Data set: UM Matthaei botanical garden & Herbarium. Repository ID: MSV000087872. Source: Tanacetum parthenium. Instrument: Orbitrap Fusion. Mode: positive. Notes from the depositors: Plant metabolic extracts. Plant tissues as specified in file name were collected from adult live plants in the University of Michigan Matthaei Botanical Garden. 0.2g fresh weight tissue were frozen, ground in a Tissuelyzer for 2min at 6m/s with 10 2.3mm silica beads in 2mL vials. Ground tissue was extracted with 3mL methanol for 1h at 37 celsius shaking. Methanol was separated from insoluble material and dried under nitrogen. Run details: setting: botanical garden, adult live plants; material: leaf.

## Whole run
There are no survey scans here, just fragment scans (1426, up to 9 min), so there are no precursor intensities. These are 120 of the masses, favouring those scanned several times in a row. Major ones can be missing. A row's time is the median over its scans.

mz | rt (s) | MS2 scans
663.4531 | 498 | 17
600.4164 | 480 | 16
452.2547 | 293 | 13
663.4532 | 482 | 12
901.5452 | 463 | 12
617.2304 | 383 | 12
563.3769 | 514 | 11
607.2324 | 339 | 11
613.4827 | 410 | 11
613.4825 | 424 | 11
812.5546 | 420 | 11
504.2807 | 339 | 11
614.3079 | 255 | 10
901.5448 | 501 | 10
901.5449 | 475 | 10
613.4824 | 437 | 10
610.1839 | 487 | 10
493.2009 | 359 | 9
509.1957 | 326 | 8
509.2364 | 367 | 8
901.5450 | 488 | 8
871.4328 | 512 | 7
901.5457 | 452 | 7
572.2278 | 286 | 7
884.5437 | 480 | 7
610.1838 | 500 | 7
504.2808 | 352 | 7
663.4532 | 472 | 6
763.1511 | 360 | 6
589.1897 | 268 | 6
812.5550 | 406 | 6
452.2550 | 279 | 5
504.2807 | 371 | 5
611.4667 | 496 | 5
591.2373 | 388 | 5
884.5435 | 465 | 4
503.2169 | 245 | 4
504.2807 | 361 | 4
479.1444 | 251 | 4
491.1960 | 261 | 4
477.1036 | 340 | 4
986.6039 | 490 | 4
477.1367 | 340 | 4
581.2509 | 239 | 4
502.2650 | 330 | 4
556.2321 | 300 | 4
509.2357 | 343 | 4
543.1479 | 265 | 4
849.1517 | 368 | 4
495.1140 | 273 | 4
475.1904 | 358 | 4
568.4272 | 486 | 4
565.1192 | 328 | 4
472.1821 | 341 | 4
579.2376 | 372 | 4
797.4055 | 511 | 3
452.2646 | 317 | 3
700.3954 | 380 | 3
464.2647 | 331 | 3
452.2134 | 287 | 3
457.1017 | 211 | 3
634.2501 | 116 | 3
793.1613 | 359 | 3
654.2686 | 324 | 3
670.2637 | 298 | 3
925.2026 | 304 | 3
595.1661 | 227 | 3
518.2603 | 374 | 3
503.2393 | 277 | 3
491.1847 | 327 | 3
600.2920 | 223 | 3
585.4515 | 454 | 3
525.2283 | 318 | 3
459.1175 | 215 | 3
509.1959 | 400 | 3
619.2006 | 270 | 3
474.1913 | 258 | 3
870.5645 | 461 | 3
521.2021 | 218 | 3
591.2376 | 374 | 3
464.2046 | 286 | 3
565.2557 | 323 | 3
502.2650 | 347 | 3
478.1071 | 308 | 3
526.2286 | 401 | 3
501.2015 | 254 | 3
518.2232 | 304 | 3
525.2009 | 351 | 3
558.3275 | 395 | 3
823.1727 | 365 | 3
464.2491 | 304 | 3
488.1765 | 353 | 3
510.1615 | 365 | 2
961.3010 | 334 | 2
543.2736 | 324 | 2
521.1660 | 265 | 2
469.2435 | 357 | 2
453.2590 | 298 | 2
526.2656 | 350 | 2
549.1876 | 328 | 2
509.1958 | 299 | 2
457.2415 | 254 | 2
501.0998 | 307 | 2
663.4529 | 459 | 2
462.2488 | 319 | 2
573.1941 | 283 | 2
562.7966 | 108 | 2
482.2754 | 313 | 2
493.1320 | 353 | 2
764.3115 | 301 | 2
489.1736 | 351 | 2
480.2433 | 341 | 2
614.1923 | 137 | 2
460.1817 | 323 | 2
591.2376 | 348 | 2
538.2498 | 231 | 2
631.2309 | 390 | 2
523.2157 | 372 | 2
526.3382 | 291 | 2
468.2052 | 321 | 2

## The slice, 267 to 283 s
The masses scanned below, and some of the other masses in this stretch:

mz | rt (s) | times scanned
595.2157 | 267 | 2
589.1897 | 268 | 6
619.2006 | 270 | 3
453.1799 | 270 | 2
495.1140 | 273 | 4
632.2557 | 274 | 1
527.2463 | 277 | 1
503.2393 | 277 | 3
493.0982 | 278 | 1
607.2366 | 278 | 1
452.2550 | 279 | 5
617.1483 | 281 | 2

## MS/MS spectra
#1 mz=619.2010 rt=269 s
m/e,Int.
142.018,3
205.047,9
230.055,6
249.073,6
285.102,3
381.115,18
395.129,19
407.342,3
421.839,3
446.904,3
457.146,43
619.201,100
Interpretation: Ion C28H36NaO14+, likely [M+Na]+ of C28H36O14; structure open.
Chance of each structure for C28H36O14 [M+Na]+: COc1cc(C=CC=O)cc(OC)c1OC(CO)C(O)c1cc(OC)c(OC2OC(CO)C(O)C(O)C2O)c(OC)c1 (in silico) (0.11); something else (0.89)
Assigned peaks: m/z 205.047 C9H10NaO4+; m/z 230.055 C11H11NaO4+•; m/z 249.073 C11H14NaO5+; m/z 381.115 C16H22NaO9+; m/z 457.146 C22H26NaO9+; m/z 619.201 precursor

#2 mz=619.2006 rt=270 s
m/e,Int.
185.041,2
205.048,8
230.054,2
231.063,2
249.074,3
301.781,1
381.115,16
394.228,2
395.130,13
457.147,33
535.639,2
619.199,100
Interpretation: Ion C28H36NaO14+, likely [M+Na]+ of C28H36O14; structure open.
Chance of each structure for C28H36O14 [M+Na]+: COc1cc(C=CC=O)cc(OC)c1OC(CO)C(O)c1cc(OC)c(OC2OC(CO)C(O)C(O)C2O)c(OC)c1 (in silico) (0.11); something else (0.89)
Assigned peaks: m/z 205.048 C9H10NaO4+; m/z 231.063 C11H12NaO4+; m/z 249.074 C11H14NaO5+; m/z 381.115 C16H22NaO9+; m/z 395.130 C17H24NaO9+; m/z 457.147 C22H26NaO9+; m/z 619.199 precursor

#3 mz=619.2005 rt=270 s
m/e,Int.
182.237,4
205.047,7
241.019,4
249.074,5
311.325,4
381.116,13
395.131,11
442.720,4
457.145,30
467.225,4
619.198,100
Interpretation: Ion C28H36NaO14+, likely [M+Na]+ of C28H36O14; structure open. Class: Lignan glycosides.
Chance of each structure for C28H36O14 [M+Na]+: COc1cc(C=CC=O)cc(OC)c1OC(CO)C(O)c1cc(OC)c(OC2OC(CO)C(O)C(O)C2O)c(OC)c1 (in silico) (0.11); something else (0.89)
Assigned peaks: m/z 205.047 C9H10NaO4+; m/z 241.019 C6H9O10+; m/z 249.074 C11H14NaO5+; m/z 381.116 C16H22NaO9+; m/z 395.131 C17H24NaO9+; m/z 457.145 C22H26NaO9+; m/z 619.198 precursor

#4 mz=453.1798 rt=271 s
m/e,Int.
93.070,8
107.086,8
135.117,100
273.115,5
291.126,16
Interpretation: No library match. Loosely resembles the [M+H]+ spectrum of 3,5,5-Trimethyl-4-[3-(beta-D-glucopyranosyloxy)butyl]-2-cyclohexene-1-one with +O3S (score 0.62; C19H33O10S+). Formula candidates: C28H25N2O4+ 0.15; C19H33O10S+ 0.11. Precursor loses C6H10O5 to 291.126. Low-mass fragments fit 135.117 C10H15+, 107.086 C8H11+, 93.070 C7H9+.

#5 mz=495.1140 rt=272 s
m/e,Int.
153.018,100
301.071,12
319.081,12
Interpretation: The ion is C22H23O13+.
Assigned peaks: m/z 153.018 C7H5O4+; m/z 301.071 C16H13O6+; m/z 319.081 C16H15O7+

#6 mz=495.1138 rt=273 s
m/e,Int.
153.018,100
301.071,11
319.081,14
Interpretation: The ion is C22H23O13+.
Assigned peaks: m/z 153.018 C7H5O4+; m/z 301.071 C16H13O6+; m/z 319.081 C16H15O7+

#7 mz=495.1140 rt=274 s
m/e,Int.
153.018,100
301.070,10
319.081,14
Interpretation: The ion is C22H23O13+.
Assigned peaks: m/z 153.018 C7H5O4+; m/z 301.070 C16H13O6+; m/z 319.081 C16H15O7+

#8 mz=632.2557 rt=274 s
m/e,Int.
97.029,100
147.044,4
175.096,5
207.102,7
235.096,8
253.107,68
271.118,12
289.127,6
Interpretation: Tentative composition C28H42NO15+.
Assigned peaks: m/z 97.029 C5H5O2+; m/z 147.044 C9H7O2+; m/z 175.096 C8H15O4+; m/z 207.102 C12H15O3+; m/z 235.096 C13H15O4+; m/z 253.107 C13H17O5+; m/z 271.118 C13H19O6+; m/z 289.127 C13H21O7+

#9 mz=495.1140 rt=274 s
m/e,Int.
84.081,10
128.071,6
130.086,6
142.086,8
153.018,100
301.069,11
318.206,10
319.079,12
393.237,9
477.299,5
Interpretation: Ion C22H23O13+, likely [M+H]+ of C22H22O13; structure open. Class: Flavonoids. A better scan would help confirm this.
Chance of each structure for C22H22O13 [M+H]+: Laricitrin 3-O-glucoside, COc1cc(-c2oc3cc(O)cc(O)c3c(=O)c2OC2OC(CO)C(O)C(O)C2O)cc(O)c1O (0.14); methoxy-myricetin-3-O-hexoside, COc1c(O)cc(-c2oc3cc(O)cc(O)c3c(=O)c2OC2OC(CO)C(O)C(O)C2O)cc1O (0.07); something else (0.79)
Assigned peaks: m/z 153.018 C7H5O4+

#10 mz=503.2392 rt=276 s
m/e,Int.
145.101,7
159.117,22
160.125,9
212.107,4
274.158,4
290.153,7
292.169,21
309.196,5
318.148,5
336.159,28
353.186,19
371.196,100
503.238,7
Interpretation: The ion is C26H35N2O8+.
Assigned peaks: m/z 145.101 C11H13+; m/z 159.117 C12H15+; m/z 212.107 C14H14NO+; m/z 274.158 C20H20N+; m/z 290.153 C20H20NO+; m/z 292.169 C20H22NO+; m/z 309.196 C20H25N2O+; m/z 336.159 C21H22NO3+; m/z 353.186 C21H25N2O3+; m/z 371.196 C21H27N2O4+; m/z 503.238 precursor

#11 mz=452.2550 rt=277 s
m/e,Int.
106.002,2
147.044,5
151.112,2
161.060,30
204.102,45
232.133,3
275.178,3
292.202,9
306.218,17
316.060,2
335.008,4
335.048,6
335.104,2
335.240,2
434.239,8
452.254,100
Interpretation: Ion C26H34N3O4+, likely [M+H]+ of C26H33N3O4; structure open.
Assigned peaks: m/z 147.044 C9H7O2+; m/z 151.112 C10H15O+; m/z 161.060 C10H9O2+; m/z 204.102 C12H14NO2+; m/z 232.133 C14H18NO2+; m/z 292.202 C16H26N3O2+; m/z 306.218 C17H28N3O2+; m/z 452.254 precursor

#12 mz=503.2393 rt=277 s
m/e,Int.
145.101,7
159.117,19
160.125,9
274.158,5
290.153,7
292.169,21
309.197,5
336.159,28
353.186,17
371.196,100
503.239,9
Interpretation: The ion is C26H35N2O8+.
Assigned peaks: m/z 145.101 C11H13+; m/z 159.117 C12H15+; m/z 274.158 C20H20N+; m/z 290.153 C20H20NO+; m/z 292.169 C20H22NO+; m/z 309.197 C20H25N2O+; m/z 336.159 C21H22NO3+; m/z 353.186 C21H25N2O3+; m/z 371.196 C21H27N2O4+; m/z 503.239 precursor

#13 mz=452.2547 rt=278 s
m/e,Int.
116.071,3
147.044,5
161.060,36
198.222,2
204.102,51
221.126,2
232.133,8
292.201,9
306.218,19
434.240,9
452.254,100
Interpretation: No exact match. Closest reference: Coumaroyl,Caffeoyl-spermidine, O=C(C=Cc1ccc(O)c(O)c1)NCCCCNCCCNC(=O)C=Cc1ccc(O)cc1 ([M+H]+ 454.2336), shifted by -1.9793 (+CH2 -O). So [M+H]+ of C26H33N3O4. Treat the relationship as a lead only.
Assigned peaks: m/z 147.044 C9H7O2+; m/z 161.060 C10H9O2+; m/z 204.102 C12H14NO2+; m/z 232.133 C14H18NO2+; m/z 292.201 C16H26N3O2+; m/z 306.218 C17H28N3O2+; m/z 452.254 precursor

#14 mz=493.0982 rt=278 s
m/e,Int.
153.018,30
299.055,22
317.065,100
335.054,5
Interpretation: The ion is C22H21O13+.
Assigned peaks: m/z 153.018 C7H5O4+; m/z 299.055 C16H11O6+; m/z 317.065 C16H13O7+; m/z 335.054 C19H11O6+

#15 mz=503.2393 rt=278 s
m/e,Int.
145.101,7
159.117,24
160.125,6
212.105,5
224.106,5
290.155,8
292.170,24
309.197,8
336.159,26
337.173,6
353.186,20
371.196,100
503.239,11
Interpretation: The ion is C26H35N2O8+.
Assigned peaks: m/z 145.101 C11H13+; m/z 159.117 C12H15+; m/z 290.155 C20H20NO+; m/z 292.170 C20H22NO+; m/z 309.197 C20H25N2O+; m/z 336.159 C21H22NO3+; m/z 353.186 C21H25N2O3+; m/z 371.196 C21H27N2O4+; m/z 503.239 precursor

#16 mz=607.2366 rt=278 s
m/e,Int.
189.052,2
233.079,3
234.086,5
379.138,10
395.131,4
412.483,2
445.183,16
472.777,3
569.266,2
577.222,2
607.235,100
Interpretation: [M+Na]+ of C28H40O13; a weak lead is COc1cc(CCCO)cc(OC)c1OC(CO)Cc1cc(OC)c(OC2OC(CO)C(O)C(O)C2O)c(OC)c1 or something close to it. Class: Lignan glycosides.
Assigned peaks: m/z 189.052 C9H10NaO3+; m/z 233.079 C11H14NaO4+; m/z 234.086 C11H15NaO4+•; m/z 395.131 C17H24NaO9+; m/z 445.183 C22H30NaO8+; m/z 607.235 precursor

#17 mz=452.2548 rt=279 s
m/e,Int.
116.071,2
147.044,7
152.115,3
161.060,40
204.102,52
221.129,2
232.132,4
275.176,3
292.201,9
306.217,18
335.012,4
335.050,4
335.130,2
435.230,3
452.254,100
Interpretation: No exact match. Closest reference: Coumaroyl,Caffeoyl-spermidine, O=C(C=Cc1ccc(O)c(O)c1)NCCCCNCCCNC(=O)C=Cc1ccc(O)cc1 ([M+H]+ 454.2336), shifted by -1.9793 (+CH2 -O). Formula C26H33N3O4, [M+H]+. The scaffold is a hypothesis.
Assigned peaks: m/z 147.044 C9H7O2+; m/z 161.060 C10H9O2+; m/z 204.102 C12H14NO2+; m/z 232.132 C14H18NO2+; m/z 275.176 C16H23N2O2+; m/z 292.201 C16H26N3O2+; m/z 306.217 C17H28N3O2+; m/z 452.254 precursor

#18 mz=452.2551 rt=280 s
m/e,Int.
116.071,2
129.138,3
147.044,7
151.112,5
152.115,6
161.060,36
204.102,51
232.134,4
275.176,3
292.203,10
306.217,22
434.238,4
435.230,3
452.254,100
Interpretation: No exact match. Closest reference: Coumaroyl,Caffeoyl-spermidine, O=C(C=Cc1ccc(O)c(O)c1)NCCCCNCCCNC(=O)C=Cc1ccc(O)cc1 ([M+H]+ 454.2336), shifted by -1.9793 (+CH2 -O). Ion C26H34N3O4+, neutral C26H33N3O4. The scaffold is a hypothesis.
Assigned peaks: m/z 147.044 C9H7O2+; m/z 161.060 C10H9O2+; m/z 204.102 C12H14NO2+; m/z 232.134 C14H18NO2+; m/z 275.176 C16H23N2O2+; m/z 292.203 C16H26N3O2+; m/z 306.217 C17H28N3O2+; m/z 452.254 precursor

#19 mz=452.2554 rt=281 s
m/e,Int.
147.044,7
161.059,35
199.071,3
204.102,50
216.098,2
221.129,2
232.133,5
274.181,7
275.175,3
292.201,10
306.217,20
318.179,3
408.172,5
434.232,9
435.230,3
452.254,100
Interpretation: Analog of Coumaroyl,Caffeoyl-spermidine (O=C(C=Cc1ccc(O)c(O)c1)NCCCCNCCCNC(=O)C=Cc1ccc(O)cc1); mass difference -1.9793, +CH2 -O. Likely C26H33N3O4, observed as [M+H]+. Treat the relationship as a lead only.
Assigned peaks: m/z 147.044 C9H7O2+; m/z 161.059 C10H9O2+; m/z 204.102 C12H14NO2+; m/z 232.133 C14H18NO2+; m/z 275.175 C16H23N2O2+; m/z 292.201 C16H26N3O2+; m/z 306.217 C17H28N3O2+; m/z 452.254 precursor

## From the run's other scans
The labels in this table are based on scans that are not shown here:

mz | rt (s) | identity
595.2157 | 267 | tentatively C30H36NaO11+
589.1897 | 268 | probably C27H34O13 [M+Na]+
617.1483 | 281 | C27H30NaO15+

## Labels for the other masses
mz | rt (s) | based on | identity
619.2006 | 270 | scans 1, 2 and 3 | probably C28H36O14 [M+Na]+
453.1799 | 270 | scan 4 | unknown
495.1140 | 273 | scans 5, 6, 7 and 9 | probably C22H22O13 [M+H]+
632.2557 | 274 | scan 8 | tentatively C28H42NO15+
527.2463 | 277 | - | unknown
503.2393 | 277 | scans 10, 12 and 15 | C26H35N2O8+
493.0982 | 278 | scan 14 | C22H21O13+
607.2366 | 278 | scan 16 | tentatively COc1cc(CCCO)cc(OC)c1OC(CO)Cc1cc(OC)c(OC2OC(CO)C(O)C(O)C2O)c(OC)c1 or an isomer, C28H40O13 [M+Na]+
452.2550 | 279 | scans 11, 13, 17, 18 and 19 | probably C26H33N3O4 [M+H]+